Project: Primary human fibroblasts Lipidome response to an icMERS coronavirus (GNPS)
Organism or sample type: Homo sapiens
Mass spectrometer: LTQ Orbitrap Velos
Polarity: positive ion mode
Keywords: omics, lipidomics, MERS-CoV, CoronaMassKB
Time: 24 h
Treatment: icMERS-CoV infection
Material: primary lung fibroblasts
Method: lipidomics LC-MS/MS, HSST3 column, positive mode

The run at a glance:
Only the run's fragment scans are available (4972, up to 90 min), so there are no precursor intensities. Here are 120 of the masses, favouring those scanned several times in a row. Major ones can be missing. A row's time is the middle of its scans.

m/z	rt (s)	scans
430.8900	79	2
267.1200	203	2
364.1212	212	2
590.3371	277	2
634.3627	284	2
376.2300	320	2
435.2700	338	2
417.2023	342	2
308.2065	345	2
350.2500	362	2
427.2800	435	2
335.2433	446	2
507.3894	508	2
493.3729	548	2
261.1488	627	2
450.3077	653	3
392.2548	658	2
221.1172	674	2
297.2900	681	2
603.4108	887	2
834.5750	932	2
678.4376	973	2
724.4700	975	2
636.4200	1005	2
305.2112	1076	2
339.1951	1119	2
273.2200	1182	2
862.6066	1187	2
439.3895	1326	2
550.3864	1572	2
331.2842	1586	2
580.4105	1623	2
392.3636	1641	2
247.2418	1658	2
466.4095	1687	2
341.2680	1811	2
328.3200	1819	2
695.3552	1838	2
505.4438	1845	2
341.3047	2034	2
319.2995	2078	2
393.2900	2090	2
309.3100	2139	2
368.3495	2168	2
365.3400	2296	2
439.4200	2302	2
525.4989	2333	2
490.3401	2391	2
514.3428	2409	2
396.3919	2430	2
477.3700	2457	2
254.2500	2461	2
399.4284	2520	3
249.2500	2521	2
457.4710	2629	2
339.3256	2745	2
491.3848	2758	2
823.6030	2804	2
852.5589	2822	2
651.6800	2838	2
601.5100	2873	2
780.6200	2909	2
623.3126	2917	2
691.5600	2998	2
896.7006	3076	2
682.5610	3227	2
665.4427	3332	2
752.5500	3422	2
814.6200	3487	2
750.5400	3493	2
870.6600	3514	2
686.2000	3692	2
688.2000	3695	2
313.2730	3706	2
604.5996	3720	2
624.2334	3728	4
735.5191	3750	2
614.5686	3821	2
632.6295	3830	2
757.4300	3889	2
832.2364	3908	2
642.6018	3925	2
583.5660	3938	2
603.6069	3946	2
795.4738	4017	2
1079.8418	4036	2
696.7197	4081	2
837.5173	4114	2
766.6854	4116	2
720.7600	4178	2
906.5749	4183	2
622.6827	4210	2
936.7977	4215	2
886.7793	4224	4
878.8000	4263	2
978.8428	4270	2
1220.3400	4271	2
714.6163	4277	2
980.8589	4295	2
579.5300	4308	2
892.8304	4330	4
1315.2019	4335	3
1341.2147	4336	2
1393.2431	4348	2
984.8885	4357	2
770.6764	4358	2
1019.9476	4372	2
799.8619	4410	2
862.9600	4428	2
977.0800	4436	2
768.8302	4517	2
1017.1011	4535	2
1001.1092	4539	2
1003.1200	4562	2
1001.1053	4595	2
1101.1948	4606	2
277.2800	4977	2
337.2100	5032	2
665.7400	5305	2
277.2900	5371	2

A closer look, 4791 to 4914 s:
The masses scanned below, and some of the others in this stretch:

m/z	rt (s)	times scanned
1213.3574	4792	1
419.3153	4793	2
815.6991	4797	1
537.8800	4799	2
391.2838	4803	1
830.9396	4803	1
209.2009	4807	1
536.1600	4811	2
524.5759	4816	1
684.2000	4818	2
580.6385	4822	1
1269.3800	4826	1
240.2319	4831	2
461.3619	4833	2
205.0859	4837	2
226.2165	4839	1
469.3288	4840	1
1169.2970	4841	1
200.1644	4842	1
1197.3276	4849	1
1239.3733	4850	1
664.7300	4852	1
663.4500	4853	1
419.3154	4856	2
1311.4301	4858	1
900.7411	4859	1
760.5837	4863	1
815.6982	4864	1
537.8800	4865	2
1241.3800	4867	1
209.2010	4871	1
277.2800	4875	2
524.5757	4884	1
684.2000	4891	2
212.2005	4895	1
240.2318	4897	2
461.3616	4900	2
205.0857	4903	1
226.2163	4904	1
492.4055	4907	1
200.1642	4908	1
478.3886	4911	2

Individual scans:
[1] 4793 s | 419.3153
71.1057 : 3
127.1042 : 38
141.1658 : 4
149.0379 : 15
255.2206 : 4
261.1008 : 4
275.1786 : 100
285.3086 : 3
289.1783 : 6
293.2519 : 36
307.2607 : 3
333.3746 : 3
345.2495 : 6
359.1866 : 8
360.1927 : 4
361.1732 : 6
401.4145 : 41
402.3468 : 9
Tentative composition C26H43O4+. A better scan would help confirm this. Some main peaks are unassigned, so the spectrum may be mixed.

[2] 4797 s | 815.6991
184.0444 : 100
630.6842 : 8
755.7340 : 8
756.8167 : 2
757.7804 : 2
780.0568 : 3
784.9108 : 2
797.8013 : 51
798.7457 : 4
Tentative composition C47H96N2O6P+. A better scan would help confirm this.
Annotated peaks:
- 630.6842 C44H88N+

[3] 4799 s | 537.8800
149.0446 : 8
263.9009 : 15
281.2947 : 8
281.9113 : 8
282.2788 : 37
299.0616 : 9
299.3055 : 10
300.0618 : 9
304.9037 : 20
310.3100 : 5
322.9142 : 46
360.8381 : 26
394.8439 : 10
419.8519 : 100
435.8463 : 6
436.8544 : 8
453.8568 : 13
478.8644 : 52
Reads as inorganic or metal-containing ion.

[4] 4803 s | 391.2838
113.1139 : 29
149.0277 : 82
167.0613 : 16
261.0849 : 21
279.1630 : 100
Ion C24H39O4+, likely [M+H]+ of C24H38O4; structure open. Some main peaks are unassigned, so the spectrum may be mixed.

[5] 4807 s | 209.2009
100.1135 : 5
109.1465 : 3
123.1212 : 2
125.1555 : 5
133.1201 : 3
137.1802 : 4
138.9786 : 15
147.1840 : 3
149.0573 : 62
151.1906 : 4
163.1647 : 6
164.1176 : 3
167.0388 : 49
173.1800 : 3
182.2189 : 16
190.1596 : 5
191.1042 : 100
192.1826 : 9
Composition C13H25N2+; not identified further. A better scan would help confirm this. Some main peaks are unassigned, so the spectrum may be mixed.

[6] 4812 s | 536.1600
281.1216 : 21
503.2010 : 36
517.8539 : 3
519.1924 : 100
Reads as siloxane background ion. A better scan would help confirm this.

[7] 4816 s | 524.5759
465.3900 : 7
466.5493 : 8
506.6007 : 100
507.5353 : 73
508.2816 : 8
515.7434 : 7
Tentative composition C35H74NO+. A better scan would help confirm this.

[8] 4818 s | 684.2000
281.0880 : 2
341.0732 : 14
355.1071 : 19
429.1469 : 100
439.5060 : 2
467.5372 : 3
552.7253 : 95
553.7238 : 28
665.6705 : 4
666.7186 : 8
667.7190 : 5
Reads as siloxane background ion. A better scan would help confirm this.

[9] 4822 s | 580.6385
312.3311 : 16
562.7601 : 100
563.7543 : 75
Reads as inorganic or metal-containing ion. A better scan would help confirm this.

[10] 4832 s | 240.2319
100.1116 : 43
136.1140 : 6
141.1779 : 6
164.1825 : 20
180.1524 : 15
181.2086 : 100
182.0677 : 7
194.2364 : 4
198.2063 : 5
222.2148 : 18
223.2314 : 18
Tentative composition C15H30NO+. A better scan would help confirm this. Some main peaks are unassigned, so the spectrum may be mixed.

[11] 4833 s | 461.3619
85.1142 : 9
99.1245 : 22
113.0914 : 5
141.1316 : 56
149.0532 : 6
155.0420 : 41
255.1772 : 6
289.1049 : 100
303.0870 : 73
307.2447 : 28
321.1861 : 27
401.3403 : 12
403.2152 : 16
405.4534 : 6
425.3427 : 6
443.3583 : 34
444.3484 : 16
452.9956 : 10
Tentative composition C29H49O4+. A better scan would help confirm this. Some main peaks are unassigned, so the spectrum may be mixed.

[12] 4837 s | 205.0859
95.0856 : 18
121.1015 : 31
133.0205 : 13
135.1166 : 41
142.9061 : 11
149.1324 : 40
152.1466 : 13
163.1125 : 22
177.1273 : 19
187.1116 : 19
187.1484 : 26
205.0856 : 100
Tentative composition C12H13O3+. A better scan would help confirm this.

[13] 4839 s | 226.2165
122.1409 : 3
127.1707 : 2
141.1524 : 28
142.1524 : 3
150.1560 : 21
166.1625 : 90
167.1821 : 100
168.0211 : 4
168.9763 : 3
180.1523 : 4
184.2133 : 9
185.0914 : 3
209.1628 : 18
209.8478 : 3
Tentative composition C14H28NO+. A better scan would help confirm this. Some main peaks are unassigned, so the spectrum may be mixed.

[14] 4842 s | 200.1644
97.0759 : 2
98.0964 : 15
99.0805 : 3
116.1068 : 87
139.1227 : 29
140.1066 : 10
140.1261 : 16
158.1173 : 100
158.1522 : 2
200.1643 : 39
Ion C11H22NO2+, likely [M+H]+ of C11H21NO2; structure open.
Annotated peaks:
- 98.0964 C6H12N+
- 116.1068 C6H14NO+ (loss of C5H8O)
- 140.1066 C8H14NO+ (loss of C3H8O)
- 158.1173 C8H16NO2+ (loss of C3H6)
- 200.1643 C11H22NO2+ (precursor)

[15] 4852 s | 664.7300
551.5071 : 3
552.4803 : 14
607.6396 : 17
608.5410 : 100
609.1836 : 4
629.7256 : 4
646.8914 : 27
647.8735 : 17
Reads as inorganic or metal-containing ion. A better scan would help confirm this.

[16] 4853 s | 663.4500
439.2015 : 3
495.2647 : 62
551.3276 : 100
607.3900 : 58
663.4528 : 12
Likely Tris(2,4-di-tert-butylphenyl)phosphate, CC(C)(C)c1ccc(OP(=O)(Oc2ccc(C(C)(C)C)cc2C(C)(C)C)Oc2ccc(C(C)(C)C)cc2C(C)(C)C)c(C(C)(C)C)c1 or a close isomer (C42H63O4P, [M+H]+).
Annotated peaks:
- 495.2647 C30H40O4P+
- 551.3276 C34H48O4P+
- 607.3900 C38H56O4P+ (loss of C4H8)
- 663.4528 C42H64O4P+ (precursor)
Structure candidates for C42H63O4P [M+H]+, most likely first:
- Tris(2,4-di-tert-butylphenyl)phosphate, CC(C)(C)c1ccc(OP(=O)(Oc2ccc(C(C)(C)C)cc2C(C)(C)C)Oc2ccc(C(C)(C)C)cc2C(C)(C)C)c(C(C)(C)C)c1 49%
- tris(3,5-ditert-butylphenyl) phosphate, CC(C)(C)c1cc(OP(=O)(Oc2cc(C(C)(C)C)cc(C(C)(C)C)c2)Oc2cc(C(C)(C)C)cc(C(C)(C)C)c2)cc(C(C)(C)C)c1 4%
- not listed 47%

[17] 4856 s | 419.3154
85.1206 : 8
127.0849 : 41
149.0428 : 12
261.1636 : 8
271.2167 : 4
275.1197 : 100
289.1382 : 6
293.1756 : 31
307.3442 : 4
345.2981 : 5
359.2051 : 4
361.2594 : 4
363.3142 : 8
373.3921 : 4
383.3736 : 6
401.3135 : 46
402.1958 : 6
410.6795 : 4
Tentative composition C26H43O4+. A better scan would help confirm this. Some main peaks are unassigned, so the spectrum may be mixed.

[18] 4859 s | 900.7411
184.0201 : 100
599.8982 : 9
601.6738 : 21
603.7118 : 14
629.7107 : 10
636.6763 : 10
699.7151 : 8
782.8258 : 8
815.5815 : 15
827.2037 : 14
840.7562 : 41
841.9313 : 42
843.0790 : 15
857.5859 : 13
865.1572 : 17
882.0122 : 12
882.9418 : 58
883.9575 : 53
Tentative composition C52H103NO8P+. A better scan would help confirm this.

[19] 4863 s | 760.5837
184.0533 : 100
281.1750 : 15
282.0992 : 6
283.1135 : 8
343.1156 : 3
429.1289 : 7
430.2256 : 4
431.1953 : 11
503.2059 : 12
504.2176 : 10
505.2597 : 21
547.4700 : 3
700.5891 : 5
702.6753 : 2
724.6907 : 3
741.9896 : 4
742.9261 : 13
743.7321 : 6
Tentatively the lipid PC 34:1 (C42H82NO8P, [M+H]+).
Annotated peaks:
- 281.1750 C16H25O4+

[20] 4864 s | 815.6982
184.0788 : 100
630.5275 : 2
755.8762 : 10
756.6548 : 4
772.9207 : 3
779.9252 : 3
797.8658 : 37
Composition C47H96N2O6P+; not identified further. Some main peaks are unassigned, so the spectrum may be mixed.

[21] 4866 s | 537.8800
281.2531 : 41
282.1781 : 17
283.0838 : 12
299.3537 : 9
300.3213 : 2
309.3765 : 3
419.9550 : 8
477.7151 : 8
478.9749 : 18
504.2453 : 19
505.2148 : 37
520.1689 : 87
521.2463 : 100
Reads as inorganic or metal-containing ion. A better scan would help confirm this.

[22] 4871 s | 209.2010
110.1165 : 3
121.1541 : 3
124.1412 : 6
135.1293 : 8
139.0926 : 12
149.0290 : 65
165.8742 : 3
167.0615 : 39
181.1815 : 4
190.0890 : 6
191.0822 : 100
Composition C13H25N2+; not identified further. A better scan would help confirm this. Some main peaks are unassigned, so the spectrum may be mixed.

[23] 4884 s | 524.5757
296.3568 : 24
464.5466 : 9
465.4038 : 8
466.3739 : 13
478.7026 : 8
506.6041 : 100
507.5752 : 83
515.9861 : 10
Tentative composition C35H74NO+. A better scan would help confirm this.

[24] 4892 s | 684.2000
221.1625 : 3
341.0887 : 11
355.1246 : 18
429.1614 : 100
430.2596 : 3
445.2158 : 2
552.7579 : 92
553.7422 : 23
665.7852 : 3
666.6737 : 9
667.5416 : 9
Reads as siloxane background ion. A better scan would help confirm this.

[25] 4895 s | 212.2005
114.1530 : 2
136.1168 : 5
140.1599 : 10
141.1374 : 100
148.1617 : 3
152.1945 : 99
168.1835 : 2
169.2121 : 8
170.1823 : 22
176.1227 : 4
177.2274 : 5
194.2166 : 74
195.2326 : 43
Tentative composition C13H26NO+. A better scan would help confirm this. Some main peaks are unassigned, so the spectrum may be mixed.

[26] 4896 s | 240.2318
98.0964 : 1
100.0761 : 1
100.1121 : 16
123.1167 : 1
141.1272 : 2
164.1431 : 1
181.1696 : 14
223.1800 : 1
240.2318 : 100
Tentative composition C15H30NO+.
Annotated peaks:
- 100.1121 C6H14N+
- 123.1167 C9H15+
- 141.1272 C9H17O+ (loss of C6H13N)
- 240.2318 C15H30NO+ (precursor)

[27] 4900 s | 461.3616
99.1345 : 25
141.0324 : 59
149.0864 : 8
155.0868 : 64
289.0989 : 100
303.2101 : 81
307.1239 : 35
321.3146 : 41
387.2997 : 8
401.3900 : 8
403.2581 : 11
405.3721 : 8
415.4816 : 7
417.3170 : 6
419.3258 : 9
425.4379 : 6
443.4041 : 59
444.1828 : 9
Composition C29H49O4+; not identified further. A better scan would help confirm this. Some main peaks are unassigned, so the spectrum may be mixed.

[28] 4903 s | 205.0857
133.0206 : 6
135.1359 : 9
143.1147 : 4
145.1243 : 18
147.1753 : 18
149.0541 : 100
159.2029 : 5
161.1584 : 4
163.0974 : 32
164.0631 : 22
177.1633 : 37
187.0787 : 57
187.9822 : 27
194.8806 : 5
Composition C12H13O3+; not identified further. A better scan would help confirm this. Some main peaks are unassigned, so the spectrum may be mixed.

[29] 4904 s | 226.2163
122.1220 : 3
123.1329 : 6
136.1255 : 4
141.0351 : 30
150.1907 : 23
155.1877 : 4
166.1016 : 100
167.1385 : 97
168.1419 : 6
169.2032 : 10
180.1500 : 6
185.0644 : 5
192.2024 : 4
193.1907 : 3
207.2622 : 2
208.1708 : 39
Tentative composition C14H28NO+. A better scan would help confirm this. Some main peaks are unassigned, so the spectrum may be mixed.

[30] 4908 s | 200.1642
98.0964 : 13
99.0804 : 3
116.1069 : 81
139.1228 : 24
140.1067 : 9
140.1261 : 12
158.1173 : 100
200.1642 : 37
Ion C11H22NO2+, likely [M+H]+ of C11H21NO2; structure open.
Annotated peaks:
- 98.0964 C6H12N+
- 116.1069 C6H14NO+ (loss of C5H8O)
- 140.1067 C8H14NO+ (loss of C3H8O)
- 158.1173 C8H16NO2+ (loss of C3H6)
- 200.1642 C11H22NO2+ (precursor)

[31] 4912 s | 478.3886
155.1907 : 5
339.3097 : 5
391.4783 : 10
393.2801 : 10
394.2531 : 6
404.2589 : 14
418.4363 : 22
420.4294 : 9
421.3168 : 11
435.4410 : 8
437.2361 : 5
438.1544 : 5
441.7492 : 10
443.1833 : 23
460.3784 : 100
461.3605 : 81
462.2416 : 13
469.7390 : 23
Tentative composition C29H52NO4+.
Annotated peaks:
- 460.3784 C29H50NO3+ (loss of H2O)
- 461.3605 C29H49O4+ (loss of NH3)

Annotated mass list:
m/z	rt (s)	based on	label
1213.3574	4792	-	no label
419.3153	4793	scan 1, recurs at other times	tentatively C26H43O4+ (the spectrum may be mixed) (perhaps background, or a peak's tail)
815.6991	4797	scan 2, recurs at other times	tentatively C47H96N2O6P+ (perhaps background, or a peak's tail)
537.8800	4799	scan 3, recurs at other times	probably an inorganic or metal-containing ion (perhaps background, or a peak's tail)
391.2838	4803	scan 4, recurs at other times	probably C24H38O4 [M+H]+ (the spectrum may be mixed) (perhaps background, or a peak's tail)
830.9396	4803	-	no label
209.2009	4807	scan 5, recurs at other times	probably C13H25N2+ (the spectrum may be mixed) (perhaps background, or a peak's tail)
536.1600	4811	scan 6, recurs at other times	probably a siloxane background ion (perhaps background, or a peak's tail)
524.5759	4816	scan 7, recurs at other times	tentatively C35H74NO+ (perhaps background, or a peak's tail)
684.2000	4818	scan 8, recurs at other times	probably a siloxane background ion (perhaps background, or a peak's tail)
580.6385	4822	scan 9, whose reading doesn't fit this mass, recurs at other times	no label (perhaps background, or a peak's tail)
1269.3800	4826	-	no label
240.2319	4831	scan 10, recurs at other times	tentatively C15H30NO+ (the spectrum may be mixed) (perhaps background, or a peak's tail)
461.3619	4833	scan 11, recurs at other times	tentatively C29H49O4+ (the spectrum may be mixed) (perhaps background, or a peak's tail)
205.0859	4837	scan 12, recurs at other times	tentatively C12H13O3+ (perhaps background, or a peak's tail)
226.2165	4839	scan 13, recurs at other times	tentatively C14H28NO+ (the spectrum may be mixed) (perhaps background, or a peak's tail)
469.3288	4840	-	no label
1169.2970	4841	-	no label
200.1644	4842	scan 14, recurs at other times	probably C11H21NO2 [M+H]+ (perhaps background, or a peak's tail)
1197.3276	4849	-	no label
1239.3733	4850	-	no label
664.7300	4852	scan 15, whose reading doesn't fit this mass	no label
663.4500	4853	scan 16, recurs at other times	likely Tris(2,4-di-tert-butylphenyl)phosphate or an isomer, C42H63O4P [M+H]+, usually a lab contaminant (perhaps background, or a peak's tail)
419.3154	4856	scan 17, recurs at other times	tentatively C26H43O4+ (the spectrum may be mixed) (perhaps background, or a peak's tail)
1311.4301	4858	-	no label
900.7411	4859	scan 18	tentatively C52H103NO8P+
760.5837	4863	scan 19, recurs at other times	tentatively PC 34:1, C42H82NO8P [M+H]+ (perhaps background, or a peak's tail)
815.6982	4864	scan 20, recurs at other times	probably C47H96N2O6P+ (the spectrum may be mixed) (perhaps background, or a peak's tail)
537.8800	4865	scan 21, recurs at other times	probably an inorganic or metal-containing ion (perhaps background, or a peak's tail)
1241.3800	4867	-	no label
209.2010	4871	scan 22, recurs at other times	probably C13H25N2+ (the spectrum may be mixed) (perhaps background, or a peak's tail)
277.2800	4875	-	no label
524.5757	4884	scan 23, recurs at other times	tentatively C35H74NO+ (perhaps background, or a peak's tail)
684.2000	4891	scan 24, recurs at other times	probably a siloxane background ion (perhaps background, or a peak's tail)
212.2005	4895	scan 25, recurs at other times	tentatively C13H26NO+ (the spectrum may be mixed) (perhaps background, or a peak's tail)
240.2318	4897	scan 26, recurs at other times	tentatively C15H30NO+ (perhaps background, or a peak's tail)
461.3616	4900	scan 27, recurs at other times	probably C29H49O4+ (the spectrum may be mixed) (perhaps background, or a peak's tail)
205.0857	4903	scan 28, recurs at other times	probably C12H13O3+ (the spectrum may be mixed) (perhaps background, or a peak's tail)
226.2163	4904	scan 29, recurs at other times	tentatively C14H28NO+ (the spectrum may be mixed) (perhaps background, or a peak's tail)
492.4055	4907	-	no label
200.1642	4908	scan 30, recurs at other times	probably C11H21NO2 [M+H]+ (perhaps background, or a peak's tail)
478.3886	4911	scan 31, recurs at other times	tentatively C29H52NO4+ (perhaps background, or a peak's tail)